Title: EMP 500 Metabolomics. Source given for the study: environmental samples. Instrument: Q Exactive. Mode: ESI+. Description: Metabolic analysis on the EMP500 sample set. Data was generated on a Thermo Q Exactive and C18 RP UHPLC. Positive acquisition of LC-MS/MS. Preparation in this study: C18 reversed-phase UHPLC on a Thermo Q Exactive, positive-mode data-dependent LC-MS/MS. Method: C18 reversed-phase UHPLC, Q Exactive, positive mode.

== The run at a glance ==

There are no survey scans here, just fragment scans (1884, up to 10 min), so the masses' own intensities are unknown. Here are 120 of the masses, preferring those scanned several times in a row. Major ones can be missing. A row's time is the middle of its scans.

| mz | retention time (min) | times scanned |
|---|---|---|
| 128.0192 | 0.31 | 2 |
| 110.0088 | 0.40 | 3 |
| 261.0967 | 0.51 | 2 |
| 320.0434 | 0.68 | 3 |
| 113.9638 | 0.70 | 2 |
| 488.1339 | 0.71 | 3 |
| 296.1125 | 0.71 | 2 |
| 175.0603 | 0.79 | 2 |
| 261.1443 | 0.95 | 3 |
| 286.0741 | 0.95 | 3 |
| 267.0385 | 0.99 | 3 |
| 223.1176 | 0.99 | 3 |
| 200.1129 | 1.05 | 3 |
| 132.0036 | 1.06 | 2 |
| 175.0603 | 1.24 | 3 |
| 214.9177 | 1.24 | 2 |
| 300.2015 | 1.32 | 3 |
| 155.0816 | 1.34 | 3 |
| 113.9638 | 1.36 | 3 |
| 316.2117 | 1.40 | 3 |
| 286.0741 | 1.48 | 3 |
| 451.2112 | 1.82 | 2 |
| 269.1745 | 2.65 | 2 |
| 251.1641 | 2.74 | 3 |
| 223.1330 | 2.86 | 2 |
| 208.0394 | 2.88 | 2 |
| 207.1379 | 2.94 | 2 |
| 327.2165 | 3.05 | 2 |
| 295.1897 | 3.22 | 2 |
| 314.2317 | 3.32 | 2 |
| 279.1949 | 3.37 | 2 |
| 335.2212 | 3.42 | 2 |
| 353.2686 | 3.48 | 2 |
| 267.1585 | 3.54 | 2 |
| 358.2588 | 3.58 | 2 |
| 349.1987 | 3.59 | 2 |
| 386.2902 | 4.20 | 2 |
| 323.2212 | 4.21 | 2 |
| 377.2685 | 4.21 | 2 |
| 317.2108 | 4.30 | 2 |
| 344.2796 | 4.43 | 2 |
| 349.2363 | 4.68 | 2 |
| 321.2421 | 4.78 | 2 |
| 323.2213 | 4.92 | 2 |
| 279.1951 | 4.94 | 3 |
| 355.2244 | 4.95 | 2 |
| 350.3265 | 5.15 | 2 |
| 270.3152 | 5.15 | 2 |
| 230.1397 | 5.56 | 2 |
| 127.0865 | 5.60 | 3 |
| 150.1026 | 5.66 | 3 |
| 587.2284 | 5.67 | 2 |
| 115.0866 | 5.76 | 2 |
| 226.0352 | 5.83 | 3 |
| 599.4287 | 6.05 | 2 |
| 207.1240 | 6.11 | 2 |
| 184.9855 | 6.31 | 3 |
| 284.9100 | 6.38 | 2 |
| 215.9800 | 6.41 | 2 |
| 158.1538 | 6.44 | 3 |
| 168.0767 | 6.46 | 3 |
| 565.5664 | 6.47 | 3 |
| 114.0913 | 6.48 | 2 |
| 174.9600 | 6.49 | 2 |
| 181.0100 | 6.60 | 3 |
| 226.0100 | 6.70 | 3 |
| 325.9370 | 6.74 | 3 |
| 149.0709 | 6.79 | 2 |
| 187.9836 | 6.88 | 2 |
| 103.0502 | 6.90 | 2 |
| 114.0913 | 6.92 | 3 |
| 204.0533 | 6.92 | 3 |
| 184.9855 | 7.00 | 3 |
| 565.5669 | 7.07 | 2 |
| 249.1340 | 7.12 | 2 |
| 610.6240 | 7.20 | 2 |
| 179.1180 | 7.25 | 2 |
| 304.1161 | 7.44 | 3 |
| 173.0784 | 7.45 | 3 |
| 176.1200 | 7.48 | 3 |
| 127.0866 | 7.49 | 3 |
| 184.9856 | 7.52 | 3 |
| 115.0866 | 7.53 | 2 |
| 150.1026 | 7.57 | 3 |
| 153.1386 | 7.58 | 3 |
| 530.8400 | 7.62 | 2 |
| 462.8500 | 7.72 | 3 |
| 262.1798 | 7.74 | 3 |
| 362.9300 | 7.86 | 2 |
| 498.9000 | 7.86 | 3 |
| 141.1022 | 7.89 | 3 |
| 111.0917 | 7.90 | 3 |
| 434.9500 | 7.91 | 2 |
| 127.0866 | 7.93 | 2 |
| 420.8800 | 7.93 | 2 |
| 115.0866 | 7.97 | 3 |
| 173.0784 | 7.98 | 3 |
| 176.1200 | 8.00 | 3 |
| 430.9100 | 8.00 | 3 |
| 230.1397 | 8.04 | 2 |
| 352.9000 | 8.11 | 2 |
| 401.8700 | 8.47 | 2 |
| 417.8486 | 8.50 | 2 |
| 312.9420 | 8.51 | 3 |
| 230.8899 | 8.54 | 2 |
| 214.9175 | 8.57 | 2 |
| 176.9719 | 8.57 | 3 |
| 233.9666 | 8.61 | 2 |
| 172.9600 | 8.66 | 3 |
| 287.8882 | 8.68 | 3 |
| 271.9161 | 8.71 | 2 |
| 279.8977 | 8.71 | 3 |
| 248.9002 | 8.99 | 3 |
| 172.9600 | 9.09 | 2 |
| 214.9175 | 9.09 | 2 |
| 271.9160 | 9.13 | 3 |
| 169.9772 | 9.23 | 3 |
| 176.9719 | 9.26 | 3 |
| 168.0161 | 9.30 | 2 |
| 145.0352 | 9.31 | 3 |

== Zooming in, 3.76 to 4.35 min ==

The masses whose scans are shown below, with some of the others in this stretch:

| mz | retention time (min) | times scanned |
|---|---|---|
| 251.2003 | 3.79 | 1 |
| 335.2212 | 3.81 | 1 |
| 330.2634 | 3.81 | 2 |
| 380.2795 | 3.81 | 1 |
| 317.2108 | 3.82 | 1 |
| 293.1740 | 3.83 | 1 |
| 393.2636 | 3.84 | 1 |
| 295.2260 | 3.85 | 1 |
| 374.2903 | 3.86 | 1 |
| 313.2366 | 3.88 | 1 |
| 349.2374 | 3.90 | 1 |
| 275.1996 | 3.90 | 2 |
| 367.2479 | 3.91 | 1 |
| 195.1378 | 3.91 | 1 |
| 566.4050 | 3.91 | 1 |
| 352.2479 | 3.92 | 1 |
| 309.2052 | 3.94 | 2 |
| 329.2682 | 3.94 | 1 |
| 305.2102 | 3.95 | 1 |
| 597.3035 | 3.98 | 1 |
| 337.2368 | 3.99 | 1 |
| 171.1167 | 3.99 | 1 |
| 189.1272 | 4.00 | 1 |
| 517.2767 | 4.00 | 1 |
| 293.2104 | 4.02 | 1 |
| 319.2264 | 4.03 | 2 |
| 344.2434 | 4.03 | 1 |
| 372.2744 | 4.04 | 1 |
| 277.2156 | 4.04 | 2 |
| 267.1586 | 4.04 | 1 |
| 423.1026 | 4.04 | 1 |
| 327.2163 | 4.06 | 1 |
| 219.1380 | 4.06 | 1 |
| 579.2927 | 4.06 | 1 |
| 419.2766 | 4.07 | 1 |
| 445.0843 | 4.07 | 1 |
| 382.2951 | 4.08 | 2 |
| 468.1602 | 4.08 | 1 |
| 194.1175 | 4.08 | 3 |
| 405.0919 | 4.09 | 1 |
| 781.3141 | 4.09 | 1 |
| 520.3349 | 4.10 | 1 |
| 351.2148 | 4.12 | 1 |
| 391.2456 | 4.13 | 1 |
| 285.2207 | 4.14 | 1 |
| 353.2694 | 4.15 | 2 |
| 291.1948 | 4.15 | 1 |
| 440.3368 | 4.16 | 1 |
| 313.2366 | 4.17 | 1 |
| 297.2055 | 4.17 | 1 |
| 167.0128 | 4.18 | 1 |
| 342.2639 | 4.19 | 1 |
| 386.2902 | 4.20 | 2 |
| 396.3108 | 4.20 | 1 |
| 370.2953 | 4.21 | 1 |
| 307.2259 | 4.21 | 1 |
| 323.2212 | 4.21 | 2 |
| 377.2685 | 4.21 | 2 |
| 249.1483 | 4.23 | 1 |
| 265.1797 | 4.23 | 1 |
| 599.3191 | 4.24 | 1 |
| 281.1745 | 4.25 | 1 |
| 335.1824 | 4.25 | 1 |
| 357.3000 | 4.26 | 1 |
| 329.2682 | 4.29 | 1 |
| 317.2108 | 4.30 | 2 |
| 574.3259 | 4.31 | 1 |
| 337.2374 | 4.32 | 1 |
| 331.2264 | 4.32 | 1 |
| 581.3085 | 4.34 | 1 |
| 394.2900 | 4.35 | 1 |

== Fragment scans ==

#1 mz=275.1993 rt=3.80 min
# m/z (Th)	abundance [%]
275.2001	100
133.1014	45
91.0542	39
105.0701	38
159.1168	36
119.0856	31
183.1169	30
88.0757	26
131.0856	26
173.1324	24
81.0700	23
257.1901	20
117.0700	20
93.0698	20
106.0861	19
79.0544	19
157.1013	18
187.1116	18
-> Neutral losses: H2O to 257.1901. Low-mass fragments fit 173.1324 C13H17+, 159.1168 C12H15+, 157.1013 C12H13+, 133.1014 C10H13+, 131.0856 C10H11+, 119.0856 C9H11+, 117.0700 C9H9+, 105.0701 C8H9+, 93.0698 C7H9+, 91.0542 C7H7+, 81.0700 C6H9+, 79.0544 C6H7+. No formula scored well. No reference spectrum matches.

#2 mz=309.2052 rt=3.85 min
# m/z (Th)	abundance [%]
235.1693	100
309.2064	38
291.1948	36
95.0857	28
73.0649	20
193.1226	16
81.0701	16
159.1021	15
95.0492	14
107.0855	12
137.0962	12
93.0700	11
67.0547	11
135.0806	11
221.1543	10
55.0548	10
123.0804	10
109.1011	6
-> Composition C18H29O4+; not identified further.
Peak formulas, by exact mass: 55.0548 C4H7+ | 67.0547 C5H7+ | 73.0649 C4H9O+ | 81.0701 C6H9+ | 93.0700 C7H9+ | 95.0492 C6H7O+ | 95.0857 C7H11+ | 107.0855 C8H11+ | 109.1011 C8H13+ | 123.0804 C8H11O+ (C10H18O3 lost) | 135.0806 C9H11O+ (C9H18O3 lost) | 137.0962 C9H13O+ (C9H16O3 lost) | 159.1021 C8H15O3+ (C10H14O lost) | 193.1226 C12H17O2+ (C6H12O2 lost) | 221.1543 C14H21O2+ (C4H8O2 lost) | 235.1693 C15H23O2+ (C3H6O2 lost) | 291.1948 C18H27O3+ (H2O lost) | 309.2064 C18H29O4+ precursor

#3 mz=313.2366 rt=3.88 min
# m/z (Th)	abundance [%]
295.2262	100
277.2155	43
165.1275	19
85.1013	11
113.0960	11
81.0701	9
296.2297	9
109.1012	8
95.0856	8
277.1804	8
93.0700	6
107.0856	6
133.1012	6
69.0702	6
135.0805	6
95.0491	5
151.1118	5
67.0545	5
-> C18H33O4+; most likely C18H32O4 as [M+H]+. No structure assigned.
Peak formulas, by exact mass: 67.0545 C5H7+ | 69.0702 C5H9+ | 81.0701 C6H9+ | 85.1013 C6H13+ | 93.0700 C7H9+ | 95.0491 C6H7O+ | 95.0856 C7H11+ | 107.0856 C8H11+ | 109.1012 C8H13+ | 113.0960 C7H13O+ | 133.1012 C10H13+ | 135.0805 C9H11O+ | 151.1118 C10H15O+ (C8H18O3 lost) | 165.1275 C11H17O+ (C7H16O3 lost) | 277.2155 C18H29O2+ (2 H2O lost) | 295.2262 C18H31O3+ (H2O lost)

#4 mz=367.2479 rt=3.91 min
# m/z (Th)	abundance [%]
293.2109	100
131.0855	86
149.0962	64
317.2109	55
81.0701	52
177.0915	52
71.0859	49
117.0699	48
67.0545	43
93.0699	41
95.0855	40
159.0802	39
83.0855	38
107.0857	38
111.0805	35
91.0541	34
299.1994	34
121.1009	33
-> C21H35O5+; most likely C21H34O5 as [M+H]+. No structure assigned.
Peak formulas, by exact mass: 67.0545 C5H7+ | 71.0859 C5H11+ | 81.0701 C6H9+ | 83.0855 C6H11+ | 91.0541 C7H7+ | 93.0699 C7H9+ | 95.0855 C7H11+ | 107.0857 C8H11+ | 111.0805 C7H11O+ | 117.0699 C9H9+ | 121.1009 C9H13+ | 131.0855 C10H11+ | 149.0962 C10H13O+ | 159.0802 C11H11O+ | 177.0915 C11H13O2+ (C10H22O3 lost) | 293.2109 C18H29O3+ (C3H6O2 lost) | 299.1994 C20H27O2+ | 317.2109 C20H29O3+

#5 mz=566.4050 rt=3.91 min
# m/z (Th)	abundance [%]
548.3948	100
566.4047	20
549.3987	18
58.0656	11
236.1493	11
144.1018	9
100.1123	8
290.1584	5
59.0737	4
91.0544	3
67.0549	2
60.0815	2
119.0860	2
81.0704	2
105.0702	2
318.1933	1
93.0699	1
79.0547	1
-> C32H56NO7+; most likely C32H55NO7 as [M+H]+. No structure assigned.
Peak formulas, by exact mass: 58.0656 C3H8N+ | 100.1123 C6H14N+ | 144.1018 C7H14NO2+ | 236.1493 C10H22NO5+ | 290.1584 C13H24NO6+ | 548.3948 C32H54NO6+ (H2O lost) | 566.4047 C32H56NO7+ precursor

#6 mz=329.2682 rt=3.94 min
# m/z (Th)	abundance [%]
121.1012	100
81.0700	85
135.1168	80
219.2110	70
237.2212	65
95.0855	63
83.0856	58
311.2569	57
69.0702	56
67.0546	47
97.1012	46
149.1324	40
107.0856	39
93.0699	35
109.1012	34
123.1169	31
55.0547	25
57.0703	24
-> Composition C19H37O4+; not identified further.
Peak formulas, by exact mass: 55.0547 C4H7+ | 57.0703 C4H9+ | 67.0546 C5H7+ | 69.0702 C5H9+ | 81.0700 C6H9+ | 83.0856 C6H11+ | 93.0699 C7H9+ | 95.0855 C7H11+ | 97.1012 C7H13+ | 107.0856 C8H11+ | 109.1012 C8H13+ | 121.1012 C9H13+ | 123.1169 C9H15+ | 135.1168 C10H15+ | 149.1324 C11H17+ | 219.2110 C16H27+ | 237.2212 C16H29O+ (C3H8O3 lost) | 311.2569 C19H35O3+ (H2O lost)

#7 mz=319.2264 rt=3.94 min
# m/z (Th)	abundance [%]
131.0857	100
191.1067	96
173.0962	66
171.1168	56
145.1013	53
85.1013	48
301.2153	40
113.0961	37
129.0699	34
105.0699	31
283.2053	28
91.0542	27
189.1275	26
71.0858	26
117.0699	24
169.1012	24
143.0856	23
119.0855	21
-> Composition C20H31O3+; not identified further.
Peak formulas, by exact mass: 71.0858 C5H11+ | 85.1013 C6H13+ | 91.0542 C7H7+ | 105.0699 C8H9+ | 113.0961 C7H13O+ | 117.0699 C9H9+ | 119.0855 C9H11+ | 129.0699 C10H9+ (C10H22O3 lost) | 131.0857 C10H11+ (C10H20O3 lost) | 143.0856 C11H11+ (C9H20O3 lost) | 145.1013 C11H13+ (C9H18O3 lost) | 169.1012 C13H13+ | 171.1168 C13H15+ (C7H16O3 lost) | 173.0962 C12H13O+ (C8H18O2 lost) | 189.1275 C13H17O+ (C7H14O2 lost) | 191.1067 C12H15O2+ (C8H16O lost) | 283.2053 C20H27O+ (2 H2O lost) | 301.2153 C20H29O2+ (H2O lost)

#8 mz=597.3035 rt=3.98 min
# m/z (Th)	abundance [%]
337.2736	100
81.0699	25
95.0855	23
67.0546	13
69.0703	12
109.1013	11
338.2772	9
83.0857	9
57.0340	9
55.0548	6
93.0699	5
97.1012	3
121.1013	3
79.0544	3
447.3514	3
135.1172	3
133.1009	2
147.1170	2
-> Tentatively the lipid LPI 18:2 (C27H49O12P, [M+H]+).
Peak formulas, by exact mass: 55.0548 C4H7+ | 57.0340 C3H5O+ | 67.0546 C5H7+ | 69.0703 C5H9+ | 81.0699 C6H9+ | 83.0857 C6H11+ | 93.0699 C7H9+ | 95.0855 C7H11+ | 109.1013 C8H13+ | 337.2736 C21H37O3+

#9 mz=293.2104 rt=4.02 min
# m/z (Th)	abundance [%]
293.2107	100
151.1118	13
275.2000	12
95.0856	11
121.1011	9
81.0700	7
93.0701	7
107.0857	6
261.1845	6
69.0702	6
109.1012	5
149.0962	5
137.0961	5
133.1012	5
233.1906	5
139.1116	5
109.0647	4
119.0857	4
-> Composition C18H29O3+; not identified further.
Peak formulas, by exact mass: 69.0702 C5H9+ | 81.0700 C6H9+ | 93.0701 C7H9+ | 95.0856 C7H11+ (C11H18O3 lost) | 107.0857 C8H11+ (C10H18O3 lost) | 109.0647 C7H9O+ (C11H20O2 lost) | 109.1012 C8H13+ (C10H16O3 lost) | 119.0857 C9H11+ (C9H18O3 lost) | 121.1011 C9H13+ (C9H16O3 lost) | 133.1012 C10H13+ (C8H16O3 lost) | 137.0961 C9H13O+ (C9H16O2 lost) | 139.1116 C9H15O+ (C9H14O2 lost) | 149.0962 C10H13O+ (C8H16O2 lost) | 151.1118 C10H15O+ (C8H14O2 lost) | 233.1906 C16H25O+ (C2H4O2 lost) | 261.1845 C17H25O2+ (CH4O lost) | 275.2000 C18H27O2+ (H2O lost) | 293.2107 C18H29O3+ precursor

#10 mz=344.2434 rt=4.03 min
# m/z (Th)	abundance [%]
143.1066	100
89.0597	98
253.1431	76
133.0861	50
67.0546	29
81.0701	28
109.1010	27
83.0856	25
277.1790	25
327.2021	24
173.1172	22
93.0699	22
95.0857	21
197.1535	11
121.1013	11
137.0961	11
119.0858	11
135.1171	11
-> Ion formula probably C18H34NO5+.
Peak formulas, by exact mass: 67.0546 C5H7+ | 81.0701 C6H9+ | 83.0856 C6H11+ | 93.0699 C7H9+ | 95.0857 C7H11+ | 109.1010 C8H13+ | 119.0858 C9H11+ | 121.1013 C9H13+ | 135.1171 C10H15+ | 137.0961 C9H13O+ | 143.1066 C8H15O2+ | 173.1172 C9H17O3+ (C9H17NO2 lost) | 197.1535 C12H21O2+ (C6H13NO3 lost) | 277.1790 C17H25O3+

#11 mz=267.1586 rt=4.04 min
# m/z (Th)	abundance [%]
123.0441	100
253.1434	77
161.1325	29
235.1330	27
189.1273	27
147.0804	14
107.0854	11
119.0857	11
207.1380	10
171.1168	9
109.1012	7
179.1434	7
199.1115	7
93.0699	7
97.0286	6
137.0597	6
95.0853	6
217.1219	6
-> C15H23O4+; most likely C15H22O4 as [M+H]+. No structure assigned.
Peak formulas, by exact mass: 93.0699 C7H9+ (C8H14O4 lost) | 95.0853 C7H11+ (C8H12O4 lost) | 97.0286 C5H5O2+ (C10H18O2 lost) | 107.0854 C8H11+ (C7H12O4 lost) | 109.1012 C8H13+ (C7H10O4 lost) | 119.0857 C9H11+ (C6H12O4 lost) | 123.0441 C7H7O2+ (C8H16O2 lost) | 137.0597 C8H9O2+ (C7H14O2 lost) | 147.0804 C10H11O+ (C5H12O3 lost) | 161.1325 C12H17+ (C3H6O4 lost) | 171.1168 C13H15+ | 179.1434 C12H19O+ (C3H4O3 lost) | 189.1273 C13H17O+ (C2H6O3 lost) | 199.1115 C14H15O+ | 207.1380 C13H19O2+ (C2H4O2 lost) | 217.1219 C14H17O2+ | 235.1330 C14H19O3+ (CH4O lost) | 253.1434 C14H21O4+ (CH2 lost)

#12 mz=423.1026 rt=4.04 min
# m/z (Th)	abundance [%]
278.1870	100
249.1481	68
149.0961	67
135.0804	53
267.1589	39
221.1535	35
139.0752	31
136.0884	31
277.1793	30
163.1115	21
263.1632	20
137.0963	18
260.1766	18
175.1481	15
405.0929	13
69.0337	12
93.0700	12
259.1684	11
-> Neutral losses: H2O to 405.0929. Low-mass fragments fit 93.0700 C7H9+, 69.0337 C4H5O+. No formula scored well. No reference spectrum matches.

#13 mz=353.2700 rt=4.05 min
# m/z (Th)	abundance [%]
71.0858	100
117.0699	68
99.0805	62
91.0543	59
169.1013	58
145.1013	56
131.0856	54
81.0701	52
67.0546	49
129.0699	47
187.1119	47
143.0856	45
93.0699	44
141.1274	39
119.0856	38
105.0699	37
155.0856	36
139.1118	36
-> Ion formula probably C21H37O4+.
Peak formulas, by exact mass: 67.0546 C5H7+ | 71.0858 C5H11+ | 81.0701 C6H9+ | 91.0543 C7H7+ | 93.0699 C7H9+ | 99.0805 C6H11O+ | 105.0699 C8H9+ | 117.0699 C9H9+ | 119.0856 C9H11+ | 129.0699 C10H9+ | 131.0856 C10H11+ | 139.1118 C9H15O+ | 141.1274 C9H17O+ | 143.0856 C11H11+ | 145.1013 C11H13+ | 155.0856 C12H11+ | 169.1013 C13H13+ | 187.1119 C13H15O+

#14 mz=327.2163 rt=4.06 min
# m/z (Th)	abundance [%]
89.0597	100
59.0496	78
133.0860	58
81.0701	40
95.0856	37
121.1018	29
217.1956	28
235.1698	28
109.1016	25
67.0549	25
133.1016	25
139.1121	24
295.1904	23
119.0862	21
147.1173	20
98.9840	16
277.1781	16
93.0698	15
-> Composition C18H31O5+; not identified further.
Peak formulas, by exact mass: 59.0496 C3H7O+ | 67.0549 C5H7+ | 81.0701 C6H9+ | 93.0698 C7H9+ | 95.0856 C7H11+ | 109.1016 C8H13+ | 119.0862 C9H11+ | 121.1018 C9H13+ | 133.1016 C10H13+ (C8H18O5 lost) | 139.1121 C9H15O+ (C9H16O4 lost) | 147.1173 C11H15+ (C7H16O5 lost) | 217.1956 C16H25+ (C2H6O5 lost) | 235.1698 C15H23O2+ (C3H8O3 lost) | 295.1904 C17H27O4+ (CH4O lost)

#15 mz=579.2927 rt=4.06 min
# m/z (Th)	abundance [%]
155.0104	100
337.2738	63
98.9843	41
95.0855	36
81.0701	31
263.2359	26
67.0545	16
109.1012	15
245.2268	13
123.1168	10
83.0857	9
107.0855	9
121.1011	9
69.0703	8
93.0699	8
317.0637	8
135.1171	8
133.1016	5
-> Ion formula probably C27H48O11P+.
Peak formulas, by exact mass: 67.0545 C5H7+ | 69.0703 C5H9+ | 81.0701 C6H9+ | 83.0857 C6H11+ | 93.0699 C7H9+ | 95.0855 C7H11+ | 98.9843 H4O4P+ | 107.0855 C8H11+ | 109.1012 C8H13+ | 121.1011 C9H13+ | 123.1168 C9H15+ | 133.1016 C10H13+ | 135.1171 C10H15+ | 155.0104 C3H8O5P+ | 245.2268 C18H29+ | 263.2359 C18H31O+ | 317.0637 C9H18O10P+ | 337.2738 C21H37O3+

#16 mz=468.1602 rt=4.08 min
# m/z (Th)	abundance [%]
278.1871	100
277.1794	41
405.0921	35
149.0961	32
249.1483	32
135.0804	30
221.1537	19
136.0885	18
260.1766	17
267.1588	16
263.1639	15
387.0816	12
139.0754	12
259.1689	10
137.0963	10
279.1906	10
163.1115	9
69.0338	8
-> Low-mass fragments fit 69.0338 C4H5O+. Tentative formulas, best first: C20H26N3O10+ 0.32. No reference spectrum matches.

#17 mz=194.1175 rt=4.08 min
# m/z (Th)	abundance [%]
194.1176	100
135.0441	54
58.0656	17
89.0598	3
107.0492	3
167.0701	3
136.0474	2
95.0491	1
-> C11H16NO2+; most likely C11H16NO2 as [M]+. No structure assigned.
Peak formulas, by exact mass: 58.0656 C3H8N+ (C8H8O2 lost) | 107.0492 C7H7O+ (C4H9NO lost) | 135.0441 C8H7O2+ (C3H9N lost) | 194.1176 C11H16NO2+ precursor
Structure candidates for C11H16NO2 [M]+, most likely first: (4-carboxyphenyl)methyl-trimethylazanium, C[N+](C)(C)Cc1ccc(C(=O)O)cc1 (57%) | (3-carboxyphenyl)methyl-trimethylazanium, C[N+](C)(C)Cc1cccc(C(=O)O)c1 (6%) | not listed (37%)

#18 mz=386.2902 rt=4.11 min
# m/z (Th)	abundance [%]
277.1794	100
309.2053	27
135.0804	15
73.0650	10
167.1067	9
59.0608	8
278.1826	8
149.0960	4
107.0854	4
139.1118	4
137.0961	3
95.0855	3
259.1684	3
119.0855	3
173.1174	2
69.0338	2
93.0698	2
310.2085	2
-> Ion formula probably C21H40NO5+. A better scan would help confirm this. Some main peaks are unassigned, so the spectrum may be mixed.

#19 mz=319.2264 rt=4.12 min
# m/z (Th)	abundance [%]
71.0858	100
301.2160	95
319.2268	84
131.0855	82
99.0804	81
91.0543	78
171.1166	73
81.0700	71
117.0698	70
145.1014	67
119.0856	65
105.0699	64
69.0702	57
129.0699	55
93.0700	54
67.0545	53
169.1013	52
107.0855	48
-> Composition C20H31O3+; not identified further.
Peak formulas, by exact mass: 67.0545 C5H7+ | 69.0702 C5H9+ | 71.0858 C5H11+ | 81.0700 C6H9+ | 91.0543 C7H7+ | 93.0700 C7H9+ | 99.0804 C6H11O+ | 105.0699 C8H9+ | 107.0855 C8H11+ | 117.0698 C9H9+ | 119.0856 C9H11+ | 129.0699 C10H9+ (C10H22O3 lost) | 131.0855 C10H11+ (C10H20O3 lost) | 145.1014 C11H13+ (C9H18O3 lost) | 169.1013 C13H13+ | 171.1166 C13H15+ (C7H16O3 lost) | 301.2160 C20H29O2+ (H2O lost) | 319.2268 C20H31O3+ precursor

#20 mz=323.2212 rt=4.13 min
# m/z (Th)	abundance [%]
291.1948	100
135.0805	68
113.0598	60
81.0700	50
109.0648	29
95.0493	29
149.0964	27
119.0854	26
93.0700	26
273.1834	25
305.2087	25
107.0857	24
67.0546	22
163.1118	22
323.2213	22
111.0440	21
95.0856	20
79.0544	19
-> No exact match. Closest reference: FA 18:3;O2 ([M+H-H2O]+ 293.2111), shifted by +30.0106 (+CH2O). That gives C19H31O4+. The scaffold is a hypothesis.
Peak formulas, by exact mass: 67.0546 C5H7+ | 79.0544 C6H7+ | 81.0700 C6H9+ | 93.0700 C7H9+ | 95.0493 C6H7O+ | 95.0856 C7H11+ | 107.0857 C8H11+ | 109.0648 C7H9O+ | 111.0440 C6H7O2+ | 113.0598 C6H9O2+ | 119.0854 C9H11+ | 135.0805 C9H11O+ (C10H20O3 lost) | 149.0964 C10H13O+ (C9H18O3 lost) | 163.1118 C11H15O+ (C8H16O3 lost) | 323.2213 C19H31O4+ precursor

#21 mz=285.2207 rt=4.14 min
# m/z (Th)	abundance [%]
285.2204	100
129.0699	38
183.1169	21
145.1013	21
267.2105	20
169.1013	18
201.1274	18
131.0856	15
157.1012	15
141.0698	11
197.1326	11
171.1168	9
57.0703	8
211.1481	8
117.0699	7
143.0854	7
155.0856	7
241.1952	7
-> Composition C20H29O+; not identified further.
Peak formulas, by exact mass: 57.0703 C4H9+ | 117.0699 C9H9+ (C11H20O lost) | 129.0699 C10H9+ (C10H20O lost) | 131.0856 C10H11+ (C10H18O lost) | 141.0698 C11H9+ (C9H20O lost) | 143.0854 C11H11+ (C9H18O lost) | 145.1013 C11H13+ (C9H16O lost) | 155.0856 C12H11+ (C8H18O lost) | 157.1012 C12H13+ (C8H16O lost) | 169.1013 C13H13+ (C7H16O lost) | 171.1168 C13H15+ (C7H14O lost) | 183.1169 C14H15+ (C6H14O lost) | 197.1326 C15H17+ (C5H12O lost) | 201.1274 C14H17O+ (C6H12 lost) | 211.1481 C16H19+ (C4H10O lost) | 241.1952 C18H25+ (C2H4O lost) | 267.2105 C20H27+ (H2O lost) | 285.2204 C20H29O+ precursor

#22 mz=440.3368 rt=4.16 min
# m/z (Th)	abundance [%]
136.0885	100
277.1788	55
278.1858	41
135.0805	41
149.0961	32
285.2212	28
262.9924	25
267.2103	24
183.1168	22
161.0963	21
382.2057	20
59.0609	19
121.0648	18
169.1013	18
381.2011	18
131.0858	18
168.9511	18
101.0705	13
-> Ion formula probably C25H46NO5+.
Peak formulas, by exact mass: 121.0648 C8H9O+ | 131.0858 C10H11+ | 135.0805 C9H11O+ | 136.0885 C9H12O+• | 149.0961 C10H13O+ | 161.0963 C11H13O+ | 169.1013 C13H13+ | 183.1168 C14H15+

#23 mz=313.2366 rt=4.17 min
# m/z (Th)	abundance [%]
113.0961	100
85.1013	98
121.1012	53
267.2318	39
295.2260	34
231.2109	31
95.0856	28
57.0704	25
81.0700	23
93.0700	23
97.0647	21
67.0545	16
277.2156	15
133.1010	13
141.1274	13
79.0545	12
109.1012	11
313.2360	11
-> Composition C18H33O4+; not identified further.
Peak formulas, by exact mass: 57.0704 C4H9+ | 67.0545 C5H7+ | 79.0545 C6H7+ | 81.0700 C6H9+ | 85.1013 C6H13+ | 93.0700 C7H9+ | 95.0856 C7H11+ | 97.0647 C6H9O+ | 109.1012 C8H13+ | 113.0961 C7H13O+ | 121.1012 C9H13+ (C9H20O4 lost) | 133.1010 C10H13+ | 141.1274 C9H17O+ (C9H16O3 lost) | 231.2109 C17H27+ | 267.2318 C17H31O2+ (CH2O2 lost) | 277.2156 C18H29O2+ (2 H2O lost) | 295.2260 C18H31O3+ (H2O lost) | 313.2360 C18H33O4+ precursor

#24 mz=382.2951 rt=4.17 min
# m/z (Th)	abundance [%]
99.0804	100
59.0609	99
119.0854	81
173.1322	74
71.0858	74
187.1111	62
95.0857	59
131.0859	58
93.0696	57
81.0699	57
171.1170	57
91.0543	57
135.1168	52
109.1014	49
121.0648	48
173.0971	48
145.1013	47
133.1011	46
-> Tentatively the lipid FA 22:4;O2 (C22H36O4, [M+NH4]+).
Peak formulas, by exact mass: 71.0858 C5H11+ | 81.0699 C6H9+ | 91.0543 C7H7+ | 93.0696 C7H9+ | 95.0857 C7H11+ | 99.0804 C6H11O+ | 109.1014 C8H13+ | 119.0854 C9H11+ | 121.0648 C8H9O+ | 131.0859 C10H11+ | 133.1011 C10H13+ | 135.1168 C10H15+ | 145.1013 C11H13+ | 171.1170 C13H15+ | 173.0971 C12H13O+ | 173.1322 C13H17+ | 187.1111 C13H15O+

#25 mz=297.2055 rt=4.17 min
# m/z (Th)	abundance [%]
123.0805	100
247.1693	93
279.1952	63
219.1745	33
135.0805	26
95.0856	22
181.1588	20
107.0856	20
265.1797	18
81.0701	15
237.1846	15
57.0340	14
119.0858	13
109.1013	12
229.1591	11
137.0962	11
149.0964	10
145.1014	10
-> Composition C17H29O4+; not identified further.
Peak formulas, by exact mass: 57.0340 C3H5O+ | 81.0701 C6H9+ | 95.0856 C7H11+ | 107.0856 C8H11+ (C9H18O4 lost) | 109.1013 C8H13+ (C9H16O4 lost) | 119.0858 C9H11+ (C8H18O4 lost) | 123.0805 C8H11O+ (C9H18O3 lost) | 135.0805 C9H11O+ (C8H18O3 lost) | 137.0962 C9H13O+ (C8H16O3 lost) | 145.1014 C11H13+ | 149.0964 C10H13O+ (C7H16O3 lost) | 181.1588 C12H21O+ (C5H8O3 lost) | 219.1745 C15H23O+ (C2H6O3 lost) | 229.1591 C16H21O+ | 237.1846 C15H25O2+ (C2H4O2 lost) | 247.1693 C16H23O2+ | 265.1797 C16H25O3+ (CH4O lost) | 279.1952 C17H27O3+ (H2O lost)

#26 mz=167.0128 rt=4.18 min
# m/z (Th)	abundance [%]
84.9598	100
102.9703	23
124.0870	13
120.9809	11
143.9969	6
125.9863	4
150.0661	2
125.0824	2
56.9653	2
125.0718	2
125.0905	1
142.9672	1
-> Probably not a sample metabolite as such: calcium adduct ion, CaC5H7N2O2+.

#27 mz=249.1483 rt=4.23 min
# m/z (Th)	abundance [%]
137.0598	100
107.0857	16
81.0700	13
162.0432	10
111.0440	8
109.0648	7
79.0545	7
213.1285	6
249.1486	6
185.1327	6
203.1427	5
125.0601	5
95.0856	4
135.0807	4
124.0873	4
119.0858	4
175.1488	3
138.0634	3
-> Composition C15H21O3+; not identified further.
Peak formulas, by exact mass: 79.0545 C6H7+ (C9H14O3 lost) | 81.0700 C6H9+ (C9H12O3 lost) | 95.0856 C7H11+ (C8H10O3 lost) | 107.0857 C8H11+ (C7H10O3 lost) | 109.0648 C7H9O+ (C8H12O2 lost) | 111.0440 C6H7O2+ (C9H14O lost) | 125.0601 C7H9O2+ (C8H12O lost) | 135.0807 C9H11O+ (C6H10O2 lost) | 137.0598 C8H9O2+ (C7H12O lost) | 185.1327 C14H17+ (CH2O2 + H2O lost) | 203.1427 C14H19O+ (CH2O2 lost) | 213.1285 C15H17O+ (2 H2O lost) | 249.1486 C15H21O3+ precursor

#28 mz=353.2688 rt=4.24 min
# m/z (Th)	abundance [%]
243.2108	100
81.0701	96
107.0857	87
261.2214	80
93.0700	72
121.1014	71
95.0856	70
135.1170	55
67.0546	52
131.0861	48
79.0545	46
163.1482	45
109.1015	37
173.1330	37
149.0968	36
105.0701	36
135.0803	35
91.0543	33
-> C21H37O4+; most likely C21H36O4 as [M+H]+. No structure assigned.
Peak formulas, by exact mass: 67.0546 C5H7+ | 79.0545 C6H7+ | 81.0701 C6H9+ | 91.0543 C7H7+ | 93.0700 C7H9+ | 95.0856 C7H11+ | 105.0701 C8H9+ | 107.0857 C8H11+ | 109.1015 C8H13+ | 121.1014 C9H13+ | 131.0861 C10H11+ | 135.0803 C9H11O+ | 135.1170 C10H15+ | 149.0968 C10H13O+ | 163.1482 C12H19+ (C9H18O4 lost) | 173.1330 C13H17+ | 243.2108 C18H27+ | 261.2214 C18H29O+ (C3H8O3 lost)

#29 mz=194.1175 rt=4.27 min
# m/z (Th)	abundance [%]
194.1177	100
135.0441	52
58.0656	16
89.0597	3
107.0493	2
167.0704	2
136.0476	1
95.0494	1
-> C11H16NO2+; most likely C11H16NO2 as [M]+. No structure assigned.
Peak formulas, by exact mass: 58.0656 C3H8N+ (C8H8O2 lost) | 135.0441 C8H7O2+ (C3H9N lost) | 194.1177 C11H16NO2+ precursor
Structure candidates for C11H16NO2 [M]+, most likely first: (4-carboxyphenyl)methyl-trimethylazanium, C[N+](C)(C)Cc1ccc(C(=O)O)cc1 (57%) | (3-carboxyphenyl)methyl-trimethylazanium, C[N+](C)(C)Cc1cccc(C(=O)O)c1 (6%) | not listed (37%)

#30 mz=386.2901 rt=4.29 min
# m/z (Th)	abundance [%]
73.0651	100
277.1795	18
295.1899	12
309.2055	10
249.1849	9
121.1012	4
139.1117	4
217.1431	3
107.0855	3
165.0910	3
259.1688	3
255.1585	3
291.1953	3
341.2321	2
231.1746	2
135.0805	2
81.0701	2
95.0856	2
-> Ion formula probably C21H40NO5+.
Peak formulas, by exact mass: 73.0651 C4H9O+ | 121.1012 C9H13+ | 139.1117 C9H15O+ | 309.2055 C18H29O4+

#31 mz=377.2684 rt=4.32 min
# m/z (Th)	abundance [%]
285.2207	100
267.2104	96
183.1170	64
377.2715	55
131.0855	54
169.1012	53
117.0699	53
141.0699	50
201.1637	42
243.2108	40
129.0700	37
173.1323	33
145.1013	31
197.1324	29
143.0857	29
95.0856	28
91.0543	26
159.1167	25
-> Composition C23H37O4+; not identified further.
Peak formulas, by exact mass: 91.0543 C7H7+ | 95.0856 C7H11+ | 117.0699 C9H9+ | 129.0700 C10H9+ | 131.0855 C10H11+ | 141.0699 C11H9+ | 143.0857 C11H11+ | 145.1013 C11H13+ | 159.1167 C12H15+ | 169.1012 C13H13+ | 173.1323 C13H17+ | 183.1170 C14H15+ | 197.1324 C15H17+ | 201.1637 C15H21+ (C8H16O4 lost) | 243.2108 C18H27+ (C5H10O4 lost) | 267.2104 C20H27+ | 285.2207 C20H29O+ (C3H8O3 lost) | 377.2715 C23H37O4+ precursor

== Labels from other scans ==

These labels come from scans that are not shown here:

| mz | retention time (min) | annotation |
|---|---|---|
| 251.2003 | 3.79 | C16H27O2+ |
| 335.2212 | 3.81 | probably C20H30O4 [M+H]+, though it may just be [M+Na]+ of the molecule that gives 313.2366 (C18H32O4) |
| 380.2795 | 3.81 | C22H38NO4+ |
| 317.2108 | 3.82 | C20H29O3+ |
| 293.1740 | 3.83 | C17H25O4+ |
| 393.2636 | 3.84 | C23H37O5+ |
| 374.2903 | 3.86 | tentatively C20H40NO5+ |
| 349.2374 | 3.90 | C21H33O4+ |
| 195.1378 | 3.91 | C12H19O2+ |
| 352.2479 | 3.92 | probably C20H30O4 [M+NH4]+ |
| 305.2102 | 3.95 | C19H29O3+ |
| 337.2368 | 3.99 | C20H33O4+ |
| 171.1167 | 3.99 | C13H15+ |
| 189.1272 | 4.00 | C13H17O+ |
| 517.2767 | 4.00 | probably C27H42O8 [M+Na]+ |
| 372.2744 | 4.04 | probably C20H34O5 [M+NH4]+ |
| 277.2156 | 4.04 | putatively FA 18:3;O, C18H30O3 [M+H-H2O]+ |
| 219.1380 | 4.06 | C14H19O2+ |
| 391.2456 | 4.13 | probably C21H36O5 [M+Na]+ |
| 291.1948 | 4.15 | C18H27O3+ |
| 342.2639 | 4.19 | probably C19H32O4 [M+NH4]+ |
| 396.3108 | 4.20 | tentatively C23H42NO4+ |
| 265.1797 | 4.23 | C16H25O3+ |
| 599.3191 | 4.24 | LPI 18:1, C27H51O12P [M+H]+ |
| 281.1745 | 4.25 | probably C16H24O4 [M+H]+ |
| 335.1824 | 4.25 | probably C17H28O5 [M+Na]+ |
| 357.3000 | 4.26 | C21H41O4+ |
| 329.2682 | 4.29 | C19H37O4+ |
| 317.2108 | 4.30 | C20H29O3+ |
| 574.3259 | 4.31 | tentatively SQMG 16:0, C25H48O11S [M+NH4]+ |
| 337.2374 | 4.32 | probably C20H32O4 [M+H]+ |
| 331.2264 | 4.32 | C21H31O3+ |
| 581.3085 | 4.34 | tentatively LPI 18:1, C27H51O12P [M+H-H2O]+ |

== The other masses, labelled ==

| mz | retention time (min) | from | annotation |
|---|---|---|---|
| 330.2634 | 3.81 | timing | probably [M+NH4]+ of the molecule that gives 313.2366 (C18H32O4) |
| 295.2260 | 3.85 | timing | probably [M+H-H2O]+ of the molecule that gives 313.2366 (C18H32O4) |
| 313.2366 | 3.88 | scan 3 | probably C18H32O4 [M+H]+ |
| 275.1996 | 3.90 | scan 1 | not assigned |
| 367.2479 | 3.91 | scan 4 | probably C21H34O5 [M+H]+ |
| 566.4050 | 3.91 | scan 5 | probably C32H55NO7 [M+H]+ |
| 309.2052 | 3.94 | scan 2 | C18H29O4+ |
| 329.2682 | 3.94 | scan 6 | C19H37O4+ |
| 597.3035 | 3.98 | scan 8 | tentatively LPI 18:2, C27H49O12P [M+H]+ |
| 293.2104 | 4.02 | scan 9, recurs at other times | C18H29O3+ (perhaps background, or a peak's tail) |
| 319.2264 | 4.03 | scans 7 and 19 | C20H31O3+ |
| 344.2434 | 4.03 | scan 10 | tentatively C18H34NO5+ |
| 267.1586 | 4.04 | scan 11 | probably C15H22O4 [M+H]+ |
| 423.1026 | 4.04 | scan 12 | not assigned |
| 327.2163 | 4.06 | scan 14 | C18H31O5+ |
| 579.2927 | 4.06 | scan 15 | tentatively C27H48O11P+ |
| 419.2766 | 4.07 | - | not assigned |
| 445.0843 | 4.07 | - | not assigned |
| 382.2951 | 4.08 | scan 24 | tentatively FA 22:4;O2, C22H36O4 [M+NH4]+ |
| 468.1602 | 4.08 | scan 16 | not assigned |
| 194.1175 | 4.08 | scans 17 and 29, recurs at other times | probably C11H16NO2 [M]+ (perhaps background, or a peak's tail) |
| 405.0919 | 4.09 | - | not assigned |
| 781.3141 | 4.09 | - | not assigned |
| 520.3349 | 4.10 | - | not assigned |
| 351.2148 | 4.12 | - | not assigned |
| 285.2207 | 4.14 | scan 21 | C20H29O+ |
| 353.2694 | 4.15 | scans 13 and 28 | probably C21H36O4 [M+H]+ |
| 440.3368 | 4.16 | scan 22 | tentatively C25H46NO5+ |
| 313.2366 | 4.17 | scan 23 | C18H33O4+ |
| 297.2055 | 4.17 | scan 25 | C17H29O4+ |
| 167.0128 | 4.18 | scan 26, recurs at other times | probably a calcium adduct ion (perhaps background, or a peak's tail) |
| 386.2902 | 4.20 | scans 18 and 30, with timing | probably [M+NH4]+ of the molecule that gives 391.2456 (C21H36O5) |
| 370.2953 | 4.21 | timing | probably [M+NH4]+ of the molecule that gives 353.2694 (C21H36O4) |
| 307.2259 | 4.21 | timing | probably [M+H-H2O]+ of the molecule that gives 342.2639 (C19H32O4) |
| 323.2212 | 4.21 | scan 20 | C19H31O4+ |
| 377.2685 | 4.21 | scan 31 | C23H37O4+ |
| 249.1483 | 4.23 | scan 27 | C15H21O3+ |
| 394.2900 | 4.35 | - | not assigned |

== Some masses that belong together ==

- At 3.88 min, 3 masses probably come from one molecule, C18H32O4: 313.2366 [M+H]+, 330.2634 [M+NH4]+ and 295.2260 [M+H-H2O]+.
- At 4.13 min, 2 masses probably come from one molecule, C21H36O5: 391.2456 [M+Na]+ and 386.2902 [M+NH4]+.
- At 4.15 min, 2 masses probably come from one molecule, C21H36O4: 353.2694 [M+H]+ and 370.2953 [M+NH4]+.
- At 4.19 min, 2 masses probably come from one molecule, C19H32O4: 342.2639 [M+NH4]+ and 307.2259 [M+H-H2O]+.